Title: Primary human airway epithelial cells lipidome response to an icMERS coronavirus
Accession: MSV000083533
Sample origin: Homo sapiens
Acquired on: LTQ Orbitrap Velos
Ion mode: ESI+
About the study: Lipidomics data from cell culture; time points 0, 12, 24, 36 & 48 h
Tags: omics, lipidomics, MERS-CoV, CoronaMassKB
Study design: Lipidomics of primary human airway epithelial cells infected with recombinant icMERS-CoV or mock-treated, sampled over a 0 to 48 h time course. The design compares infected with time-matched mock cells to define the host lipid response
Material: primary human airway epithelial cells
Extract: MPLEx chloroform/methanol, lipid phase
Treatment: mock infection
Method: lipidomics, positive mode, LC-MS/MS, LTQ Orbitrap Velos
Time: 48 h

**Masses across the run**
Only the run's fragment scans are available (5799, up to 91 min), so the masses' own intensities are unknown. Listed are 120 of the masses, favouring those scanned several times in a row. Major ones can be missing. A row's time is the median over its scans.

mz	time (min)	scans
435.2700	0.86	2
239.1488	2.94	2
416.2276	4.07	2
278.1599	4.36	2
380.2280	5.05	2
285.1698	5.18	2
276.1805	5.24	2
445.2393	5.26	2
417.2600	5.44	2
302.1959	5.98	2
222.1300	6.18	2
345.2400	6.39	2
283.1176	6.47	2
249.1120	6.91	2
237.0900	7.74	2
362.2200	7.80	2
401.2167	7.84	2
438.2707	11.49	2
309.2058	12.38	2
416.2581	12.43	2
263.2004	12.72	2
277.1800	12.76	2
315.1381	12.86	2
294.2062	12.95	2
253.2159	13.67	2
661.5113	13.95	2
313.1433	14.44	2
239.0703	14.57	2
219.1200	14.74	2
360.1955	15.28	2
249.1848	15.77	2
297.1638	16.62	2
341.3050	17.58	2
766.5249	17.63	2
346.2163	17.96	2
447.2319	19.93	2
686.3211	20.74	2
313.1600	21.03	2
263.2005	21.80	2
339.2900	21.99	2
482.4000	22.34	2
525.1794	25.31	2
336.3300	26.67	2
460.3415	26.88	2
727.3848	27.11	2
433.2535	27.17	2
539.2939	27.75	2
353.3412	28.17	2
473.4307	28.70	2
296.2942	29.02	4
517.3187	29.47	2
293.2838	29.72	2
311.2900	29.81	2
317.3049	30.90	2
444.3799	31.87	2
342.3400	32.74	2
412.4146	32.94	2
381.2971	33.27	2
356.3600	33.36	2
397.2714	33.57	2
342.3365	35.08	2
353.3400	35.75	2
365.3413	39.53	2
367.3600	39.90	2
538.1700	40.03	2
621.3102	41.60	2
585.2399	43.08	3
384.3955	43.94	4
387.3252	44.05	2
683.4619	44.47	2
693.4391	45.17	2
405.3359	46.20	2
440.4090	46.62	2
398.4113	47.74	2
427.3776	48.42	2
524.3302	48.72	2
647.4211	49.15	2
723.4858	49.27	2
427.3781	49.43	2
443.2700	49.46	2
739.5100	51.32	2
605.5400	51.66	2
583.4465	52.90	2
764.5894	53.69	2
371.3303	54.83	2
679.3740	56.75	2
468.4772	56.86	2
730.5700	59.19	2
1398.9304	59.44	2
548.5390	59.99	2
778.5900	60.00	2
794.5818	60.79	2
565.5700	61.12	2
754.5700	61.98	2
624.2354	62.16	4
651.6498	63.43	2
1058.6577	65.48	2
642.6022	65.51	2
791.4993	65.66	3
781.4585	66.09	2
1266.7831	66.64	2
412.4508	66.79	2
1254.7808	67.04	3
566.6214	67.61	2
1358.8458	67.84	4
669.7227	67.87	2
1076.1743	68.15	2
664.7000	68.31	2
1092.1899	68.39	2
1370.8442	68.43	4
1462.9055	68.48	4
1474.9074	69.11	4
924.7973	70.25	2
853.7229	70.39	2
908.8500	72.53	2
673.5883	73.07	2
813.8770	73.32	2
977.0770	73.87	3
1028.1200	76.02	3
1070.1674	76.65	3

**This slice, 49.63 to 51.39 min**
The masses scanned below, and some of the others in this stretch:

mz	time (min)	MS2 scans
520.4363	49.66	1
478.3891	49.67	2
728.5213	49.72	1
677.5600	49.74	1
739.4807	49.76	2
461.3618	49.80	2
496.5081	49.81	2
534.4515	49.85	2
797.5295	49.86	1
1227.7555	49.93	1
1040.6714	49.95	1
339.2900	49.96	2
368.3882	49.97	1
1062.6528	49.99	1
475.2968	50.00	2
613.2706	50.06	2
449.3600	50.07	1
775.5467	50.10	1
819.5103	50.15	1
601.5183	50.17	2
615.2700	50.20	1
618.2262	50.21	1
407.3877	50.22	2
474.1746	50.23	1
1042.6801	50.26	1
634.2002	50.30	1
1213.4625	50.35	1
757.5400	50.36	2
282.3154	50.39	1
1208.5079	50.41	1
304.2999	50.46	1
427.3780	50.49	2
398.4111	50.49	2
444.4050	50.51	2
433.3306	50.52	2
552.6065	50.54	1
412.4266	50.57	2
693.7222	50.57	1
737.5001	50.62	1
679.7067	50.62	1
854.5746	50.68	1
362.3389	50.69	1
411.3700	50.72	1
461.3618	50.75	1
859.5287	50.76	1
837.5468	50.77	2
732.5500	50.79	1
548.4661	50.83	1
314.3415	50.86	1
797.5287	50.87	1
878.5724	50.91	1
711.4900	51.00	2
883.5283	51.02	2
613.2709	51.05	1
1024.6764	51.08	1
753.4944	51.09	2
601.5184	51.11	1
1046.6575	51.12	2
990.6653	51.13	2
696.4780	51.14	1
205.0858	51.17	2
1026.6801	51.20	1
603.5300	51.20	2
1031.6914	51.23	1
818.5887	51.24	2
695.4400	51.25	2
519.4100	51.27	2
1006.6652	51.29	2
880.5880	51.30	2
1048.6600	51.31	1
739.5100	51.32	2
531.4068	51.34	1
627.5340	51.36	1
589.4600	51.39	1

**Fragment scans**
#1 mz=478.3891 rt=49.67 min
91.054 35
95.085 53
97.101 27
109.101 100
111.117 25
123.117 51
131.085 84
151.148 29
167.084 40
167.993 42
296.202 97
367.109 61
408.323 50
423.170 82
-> Tentative composition C29H52NO4+.
Peaks: m/z 151.148 C11H19+; m/z 131.085 C10H11+; m/z 123.117 C9H15+; m/z 111.117 C8H15+; m/z 109.101 C8H13+; m/z 97.101 C7H13+; m/z 95.085 C7H11+; m/z 91.054 C7H7+

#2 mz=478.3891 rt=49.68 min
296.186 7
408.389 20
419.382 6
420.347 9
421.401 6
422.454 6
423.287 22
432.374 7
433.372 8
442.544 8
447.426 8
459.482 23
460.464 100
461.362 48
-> Tentative composition C29H52NO4+.

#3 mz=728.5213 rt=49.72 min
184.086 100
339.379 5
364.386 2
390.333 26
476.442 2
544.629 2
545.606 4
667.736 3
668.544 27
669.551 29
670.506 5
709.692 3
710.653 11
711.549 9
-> Tentative composition C40H75NO8P+.

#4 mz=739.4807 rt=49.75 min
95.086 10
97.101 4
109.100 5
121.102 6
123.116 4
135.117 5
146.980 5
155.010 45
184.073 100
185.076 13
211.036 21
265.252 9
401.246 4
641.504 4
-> Small ions: 121.102 C9H13+, 95.086 C7H11+. No formula scored well. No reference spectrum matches.

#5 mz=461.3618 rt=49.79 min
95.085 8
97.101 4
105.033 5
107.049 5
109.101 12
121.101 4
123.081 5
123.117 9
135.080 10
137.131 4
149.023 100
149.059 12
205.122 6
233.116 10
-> Tentative composition C29H49O4+.
Ranked candidates for C29H48O4 [M+H]+: 1-O-decyl 2-O-undecyl benzene-1,2-dicarboxylate, CCCCCCCCCCCOC(=O)c1ccccc1C(=O)OCCCCCCCCCC: 0.15; 1-O-decyl 2-O-(9-methyldecyl) benzene-1,2-dicarboxylate, CCCCCCCCCCOC(=O)c1ccccc1C(=O)OCCCCCCCCC(C)C: 0.07; 2-O-(8-methylnonyl) 1-O-undecyl benzene-1,2-dicarboxylate, CCCCCCCCCCCOC(=O)c1ccccc1C(=O)OCCCCCCCC(C)C: 0.04; something else: 0.74
Peaks: m/z 233.116 C14H17O3+; m/z 205.122 C13H17O2+; m/z 149.059 C9H9O2+; m/z 149.023 C8H5O3+; m/z 135.080 C9H11O+; m/z 123.117 C9H15+; m/z 123.081 C8H11O+; m/z 121.101 C9H13+; m/z 109.101 C8H13+; m/z 107.049 C7H7O+; m/z 105.033 C7H5O+; m/z 95.085 C7H11+

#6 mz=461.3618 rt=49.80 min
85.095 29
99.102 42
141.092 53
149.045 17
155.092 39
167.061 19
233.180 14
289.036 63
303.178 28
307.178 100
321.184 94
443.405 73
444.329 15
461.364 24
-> Small ions: 155.092 C6H11N4O+, 141.092 C8H13O2+. No formula scored well. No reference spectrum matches.

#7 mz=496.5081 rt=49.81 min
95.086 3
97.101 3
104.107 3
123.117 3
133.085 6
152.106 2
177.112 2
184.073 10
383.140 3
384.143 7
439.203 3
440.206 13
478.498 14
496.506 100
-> Neutral losses: H2O to 478.498. Small ions: 123.117 C9H15+, 104.107 C5H14NO+, 97.101 C7H13+, 95.086 C7H11+. Often a marker: 104.107 (choline); isomers are possible. No formula scored well. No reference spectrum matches.

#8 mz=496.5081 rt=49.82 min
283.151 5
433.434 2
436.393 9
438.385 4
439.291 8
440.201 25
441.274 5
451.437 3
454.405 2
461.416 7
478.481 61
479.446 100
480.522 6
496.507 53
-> Tentative composition C32H66NO2+. A better scan would help confirm this. Some main peaks are unassigned, so the spectrum may be mixed.

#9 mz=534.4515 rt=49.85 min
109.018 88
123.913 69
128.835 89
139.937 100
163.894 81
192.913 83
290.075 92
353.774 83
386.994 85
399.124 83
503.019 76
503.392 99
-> Tentative composition C33H60NO4+. A better scan would help confirm this.

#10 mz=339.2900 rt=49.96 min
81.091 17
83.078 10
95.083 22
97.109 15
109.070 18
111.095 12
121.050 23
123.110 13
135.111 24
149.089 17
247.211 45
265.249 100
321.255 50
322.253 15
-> The ion is C21H39O3+. A better scan would help confirm this. Some main peaks are unassigned, so the spectrum may be mixed.

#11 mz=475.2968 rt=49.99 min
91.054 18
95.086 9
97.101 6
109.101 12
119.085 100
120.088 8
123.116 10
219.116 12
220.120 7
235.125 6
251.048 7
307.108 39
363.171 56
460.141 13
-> Tentative composition C28H44O4P+.
Peaks: m/z 363.171 C20H28O4P+; m/z 307.108 C16H20O4P+; m/z 219.116 C17H15+; m/z 123.116 C9H15+; m/z 119.085 C9H11+; m/z 109.101 C8H13+; m/z 97.101 C7H13+; m/z 95.086 C7H11+; m/z 91.054 C7H7+

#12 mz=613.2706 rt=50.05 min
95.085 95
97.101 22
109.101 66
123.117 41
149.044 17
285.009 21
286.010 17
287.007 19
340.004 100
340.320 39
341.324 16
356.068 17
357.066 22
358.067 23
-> Small ions: 123.117 C9H15+, 109.101 C8H13+, 97.101 C7H13+, 95.085 C7H11+. No formula scored well. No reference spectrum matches.

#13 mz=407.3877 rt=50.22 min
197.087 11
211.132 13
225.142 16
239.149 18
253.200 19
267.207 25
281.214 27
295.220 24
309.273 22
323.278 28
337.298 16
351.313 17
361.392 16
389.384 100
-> The ion is C27H51O2+. A better scan would help confirm this. Some main peaks are unassigned, so the spectrum may be mixed.

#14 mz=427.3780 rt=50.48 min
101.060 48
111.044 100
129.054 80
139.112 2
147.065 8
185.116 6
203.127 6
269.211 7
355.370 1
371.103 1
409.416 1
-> C26H51O4+; most likely C26H50O4 as [M+H]+. No structure assigned.
Ranked candidates for C26H50O4 [M+H]+: bis(8-methylnonyl) hexanedioate, CC(C)CCCCCCCOC(=O)CCCCC(=O)OCCCCCCCC(C)C: 0.21; didecyl hexanedioate, CCCCCCCCCCOC(=O)CCCCC(=O)OCCCCCCCCCC: 0.08; bis(5-methyl-2-propan-2-ylhexyl) hexanedioate, CC(C)CCC(COC(=O)CCCCC(=O)OCC(CCC(C)C)C(C)C)C(C)C: 0.03; something else: 0.68
Peaks: m/z 269.211 C16H29O3+; m/z 203.127 C10H19O4+; m/z 185.116 C10H17O3+; m/z 147.065 C6H11O4+; m/z 129.054 C6H9O3+; m/z 111.044 C6H7O2+; m/z 101.060 C5H9O2+

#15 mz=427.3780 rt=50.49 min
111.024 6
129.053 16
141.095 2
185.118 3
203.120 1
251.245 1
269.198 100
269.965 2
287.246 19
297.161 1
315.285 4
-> The ion is C26H51O4+. A better scan would help confirm this. Some main peaks are unassigned, so the spectrum may be mixed.

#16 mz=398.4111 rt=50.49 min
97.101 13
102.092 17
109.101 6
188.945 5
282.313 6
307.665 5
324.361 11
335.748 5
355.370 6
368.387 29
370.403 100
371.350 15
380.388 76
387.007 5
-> Small ions: 109.101 C8H13+, 102.092 C5H12NO+, 97.101 C7H13+. No formula scored well. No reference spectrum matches.

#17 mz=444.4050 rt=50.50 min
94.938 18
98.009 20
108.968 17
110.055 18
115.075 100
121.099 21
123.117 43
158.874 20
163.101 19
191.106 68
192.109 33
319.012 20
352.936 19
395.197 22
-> Tentative composition C26H54NO4+. A better scan would help confirm this.

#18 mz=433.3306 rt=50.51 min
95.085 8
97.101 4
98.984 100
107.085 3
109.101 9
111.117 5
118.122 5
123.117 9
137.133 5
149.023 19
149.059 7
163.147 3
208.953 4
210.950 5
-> Small ions: 123.117 C9H15+, 118.122 C6H16NO+, 111.117 C8H15+, 109.101 C8H13+, 95.085 C7H11+. No formula scored well. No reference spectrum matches.

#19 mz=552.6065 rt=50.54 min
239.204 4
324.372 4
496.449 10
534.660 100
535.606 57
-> Tentative composition C37H78NO+.

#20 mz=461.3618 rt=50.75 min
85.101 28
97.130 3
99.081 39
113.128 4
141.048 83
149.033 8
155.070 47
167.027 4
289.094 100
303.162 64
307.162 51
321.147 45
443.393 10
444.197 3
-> Small ions: 155.070 C8H11O3+, 99.081 C6H11O+, 85.101 C6H13+. No formula scored well. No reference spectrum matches.

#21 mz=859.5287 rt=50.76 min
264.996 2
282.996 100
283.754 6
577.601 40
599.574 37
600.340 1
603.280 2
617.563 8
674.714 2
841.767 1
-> Tentative composition C43H81NaO13P+. A better scan would help confirm this.

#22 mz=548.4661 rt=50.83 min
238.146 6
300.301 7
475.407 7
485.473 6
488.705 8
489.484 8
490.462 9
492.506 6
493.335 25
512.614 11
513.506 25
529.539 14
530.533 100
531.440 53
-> Tentative composition C34H62NO4+. Some main peaks are unassigned, so the spectrum may be mixed.

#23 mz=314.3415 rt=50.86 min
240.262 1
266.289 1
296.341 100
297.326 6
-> Tentative composition C20H44NO+. Some main peaks are unassigned, so the spectrum may be mixed.

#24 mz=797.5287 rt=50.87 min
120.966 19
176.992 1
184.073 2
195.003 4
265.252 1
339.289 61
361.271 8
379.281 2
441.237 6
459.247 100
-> Tentative composition C42H79NaO10P+.
Peaks: m/z 459.247 C21H41NaO7P+; m/z 361.271 C21H38NaO3+; m/z 339.289 C21H39O3+; m/z 195.003 C3H9NaO6P+

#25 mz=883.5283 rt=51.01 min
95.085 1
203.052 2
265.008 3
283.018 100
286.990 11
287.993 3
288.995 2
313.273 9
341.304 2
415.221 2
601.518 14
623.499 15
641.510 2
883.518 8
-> C45H81NaO13P+; most likely C45H81O13P as [M+Na]+. No structure assigned. Class: Glycerophospholipids.
Peaks: m/z 313.273 C19H37O3+; m/z 283.018 C6H13NaO9P+

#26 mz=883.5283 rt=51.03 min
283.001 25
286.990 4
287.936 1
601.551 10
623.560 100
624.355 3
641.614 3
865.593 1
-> C45H81NaO13P+; most likely C45H81O13P as [M+Na]+. No structure assigned. Class: Glycerophospholipids. A better scan would help confirm this.
Peaks: m/z 601.551 C38H74NaO3+

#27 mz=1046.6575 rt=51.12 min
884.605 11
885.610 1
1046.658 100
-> C52H97NNaO18+; most likely C52H97NO18 as [M+Na]+. No structure assigned.
Ranked candidates for C52H97NO18 [M+Na]+: CCCCCCCCCCCCCC=CC(O)C(COC1OC(CO)C(OC2OC(CO)C(OC3OC(CO)C(O)C(O)C3O)C(O)C2O)C(O)C1O)NC(=O)CCCCCCCCCCCCCCC: 0.11; iGb3Cer d18:1/16:0, CCCCCCCCCCCCCC=CC(O)C(COC1OC(CO)C(OC2OC(CO)C(O)C(OC3OC(CO)C(O)C(O)C3O)C2O)C(O)C1O)NC(=O)CCCCCCCCCCCCCCC: 0.07; something else: 0.82
Peaks: m/z 1046.658 precursor; m/z 884.605 C46H87NNaO13+

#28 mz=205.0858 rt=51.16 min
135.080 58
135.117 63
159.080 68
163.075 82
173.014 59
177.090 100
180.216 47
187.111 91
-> The ion is C12H13O3+.
Peaks: m/z 177.090 C11H13O2+ (loss of CO); m/z 163.075 C10H11O2+ (loss of C2H2O); m/z 159.080 C11H11O+ (loss of CH2O2); m/z 135.080 C9H11O+ (loss of C3H2O2)

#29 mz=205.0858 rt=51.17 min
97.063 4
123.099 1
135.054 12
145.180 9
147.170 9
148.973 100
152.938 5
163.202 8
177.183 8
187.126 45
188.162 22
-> The ion is C12H13O3+. A better scan would help confirm this. Some main peaks are unassigned, so the spectrum may be mixed.

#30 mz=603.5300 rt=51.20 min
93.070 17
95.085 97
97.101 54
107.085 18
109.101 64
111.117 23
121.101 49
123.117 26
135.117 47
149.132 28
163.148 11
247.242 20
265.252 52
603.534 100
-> Small ions: 163.148 C12H19+, 149.132 C11H17+, 135.117 C10H15+, 123.117 C9H15+, 121.101 C9H13+, 111.117 C8H15+, 109.101 C8H13+, 107.085 C8H11+, 97.101 C7H13+, 95.085 C7H11+, 93.070 C7H9+. No formula scored well. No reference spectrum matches.

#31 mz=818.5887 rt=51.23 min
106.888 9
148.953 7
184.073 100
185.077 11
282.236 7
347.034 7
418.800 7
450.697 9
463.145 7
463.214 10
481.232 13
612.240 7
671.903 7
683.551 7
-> Probably PC 36:2;O2, C44H84NO10P, as [M+H]+.
Peaks: m/z 184.073 C5H15NO4P+

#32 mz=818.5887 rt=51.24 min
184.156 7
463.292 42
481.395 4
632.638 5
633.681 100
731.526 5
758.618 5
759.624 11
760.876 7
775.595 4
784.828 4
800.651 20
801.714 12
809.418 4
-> Tentative composition C44H85NO10P+. A better scan would help confirm this. Some main peaks are unassigned, so the spectrum may be mixed.

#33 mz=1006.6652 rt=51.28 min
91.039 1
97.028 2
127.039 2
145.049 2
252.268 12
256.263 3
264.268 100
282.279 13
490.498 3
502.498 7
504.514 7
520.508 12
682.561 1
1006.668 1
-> C52H96NO17+; most likely C52H97NO18 as [M+H-H2O]+. No structure assigned. Class: Sphingolipids.
Ranked candidates for C52H97NO18 [M+H-H2O]+: CCCCCCCCCCCCCC=CC(O)C(COC1OC(CO)C(OC2OC(CO)C(OC3OC(CO)C(O)C(O)C3O)C(O)C2O)C(O)C1O)NC(=O)CCCCCCCCCCCCCCC: 0.24; iGb3Cer d18:1/16:0, CCCCCCCCCCCCCC=CC(O)C(COC1OC(CO)C(OC2OC(CO)C(O)C(OC3OC(CO)C(O)C(O)C3O)C2O)C(O)C1O)NC(=O)CCCCCCCCCCCCCCC: 0.06; CCCCCCCCCCCCCC=CC(O)C(COC1OC(COC2OC(COC3OC(CO)C(O)C(O)C3O)C(O)C(O)C2O)C(O)C(O)C1O)NC(=O)CCCCCCCCCCCCCCC: 0.04; something else: 0.66
Peaks: m/z 1006.668 precursor; m/z 504.514 C34H66NO+; m/z 502.498 C34H64NO+; m/z 282.279 C18H36NO+; m/z 264.268 C18H34N+; m/z 252.268 C17H34N+

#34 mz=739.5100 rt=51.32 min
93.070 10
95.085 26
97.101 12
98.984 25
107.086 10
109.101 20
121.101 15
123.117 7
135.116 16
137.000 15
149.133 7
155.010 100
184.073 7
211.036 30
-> Small ions: 149.133 C11H17+, 135.116 C10H15+, 123.117 C9H15+, 121.101 C9H13+, 109.101 C8H13+, 107.086 C8H11+, 97.101 C7H13+, 95.085 C7H11+, 93.070 C7H9+. Candidate ion formulas, none certain: C38H76O11P+, score 0.28; C43H72NaO8+, score 0.09. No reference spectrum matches.

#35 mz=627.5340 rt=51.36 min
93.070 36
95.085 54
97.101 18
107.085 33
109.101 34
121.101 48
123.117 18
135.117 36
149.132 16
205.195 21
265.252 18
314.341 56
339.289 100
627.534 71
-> Tentative composition C41H71O4+.
Peaks: m/z 627.534 precursor; m/z 339.289 C21H39O3+; m/z 265.252 C18H33O+; m/z 205.195 C15H25+; m/z 149.132 C11H17+; m/z 135.117 C10H15+; m/z 123.117 C9H15+; m/z 121.101 C9H13+; m/z 109.101 C8H13+; m/z 107.085 C8H11+; m/z 97.101 C7H13+; m/z 95.085 C7H11+; m/z 93.070 C7H9+

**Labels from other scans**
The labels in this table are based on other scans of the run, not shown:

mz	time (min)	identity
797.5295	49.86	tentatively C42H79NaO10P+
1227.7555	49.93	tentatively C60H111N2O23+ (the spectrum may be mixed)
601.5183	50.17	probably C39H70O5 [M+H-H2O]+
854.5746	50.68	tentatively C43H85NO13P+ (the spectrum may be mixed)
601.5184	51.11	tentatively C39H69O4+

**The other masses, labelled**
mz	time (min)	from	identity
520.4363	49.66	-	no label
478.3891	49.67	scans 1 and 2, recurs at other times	tentatively C29H52NO4+ (perhaps background, or a peak's tail)
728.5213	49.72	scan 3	tentatively C40H75NO8P+
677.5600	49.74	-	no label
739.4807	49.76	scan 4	no label
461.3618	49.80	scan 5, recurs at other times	tentatively C29H49O4+ (perhaps background, or a peak's tail)
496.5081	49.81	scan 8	tentatively C32H66NO2+ (the spectrum may be mixed)
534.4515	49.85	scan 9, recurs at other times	tentatively C33H60NO4+ (perhaps background, or a peak's tail)
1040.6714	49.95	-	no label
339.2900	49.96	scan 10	probably C21H39O3+ (the spectrum may be mixed)
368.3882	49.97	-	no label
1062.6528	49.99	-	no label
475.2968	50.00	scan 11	tentatively C28H44O4P+
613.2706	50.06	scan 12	no label
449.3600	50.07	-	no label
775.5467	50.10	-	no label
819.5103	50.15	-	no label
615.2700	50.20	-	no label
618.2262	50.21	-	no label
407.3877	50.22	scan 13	probably C27H51O2+ (the spectrum may be mixed)
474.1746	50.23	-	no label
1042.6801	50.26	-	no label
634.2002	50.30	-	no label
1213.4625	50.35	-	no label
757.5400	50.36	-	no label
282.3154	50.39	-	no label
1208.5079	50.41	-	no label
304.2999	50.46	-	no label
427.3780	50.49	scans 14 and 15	probably C26H50O4 [M+H]+
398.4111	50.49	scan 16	no label
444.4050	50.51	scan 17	tentatively C26H54NO4+
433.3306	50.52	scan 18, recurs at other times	no label (perhaps background, or a peak's tail)
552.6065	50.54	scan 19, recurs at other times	tentatively C37H78NO+ (perhaps background, or a peak's tail)
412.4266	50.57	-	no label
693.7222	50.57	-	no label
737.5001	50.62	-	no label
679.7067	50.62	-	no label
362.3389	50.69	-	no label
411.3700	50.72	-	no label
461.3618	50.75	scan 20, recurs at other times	no label (perhaps background, or a peak's tail)
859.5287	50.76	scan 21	tentatively C43H81NaO13P+
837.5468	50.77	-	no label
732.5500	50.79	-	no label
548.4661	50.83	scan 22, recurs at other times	tentatively C34H62NO4+ (the spectrum may be mixed) (perhaps background, or a peak's tail)
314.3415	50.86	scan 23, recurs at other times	tentatively C20H44NO+ (the spectrum may be mixed) (perhaps background, or a peak's tail)
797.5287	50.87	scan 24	tentatively C42H79NaO10P+
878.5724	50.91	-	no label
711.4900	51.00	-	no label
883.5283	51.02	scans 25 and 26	probably C45H81O13P [M+Na]+
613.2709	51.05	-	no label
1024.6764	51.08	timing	probably [M+H]+ of the molecule that gives 1046.6575 (C52H97NO18)
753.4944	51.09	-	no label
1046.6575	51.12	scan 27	probably C52H97NO18 [M+Na]+
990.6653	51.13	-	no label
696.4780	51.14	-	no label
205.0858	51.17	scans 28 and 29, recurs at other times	C12H13O3+ (perhaps background, or a peak's tail)
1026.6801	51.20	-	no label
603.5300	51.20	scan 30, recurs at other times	no label (perhaps background, or a peak's tail)
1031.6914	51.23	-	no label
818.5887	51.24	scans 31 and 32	likely PC 36:2;O2, C44H84NO10P [M+H]+
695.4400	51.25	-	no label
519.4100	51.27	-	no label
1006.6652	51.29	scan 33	probably C52H97NO18 [M+H-H2O]+
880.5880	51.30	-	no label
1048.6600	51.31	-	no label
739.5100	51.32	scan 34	no label
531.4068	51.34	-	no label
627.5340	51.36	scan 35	tentatively C41H71O4+
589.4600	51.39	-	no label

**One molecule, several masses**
- At 51.12 min, 2 masses probably come from one molecule, C52H97NO18: 1046.6575 [M+Na]+ and 1024.6764 [M+H]+.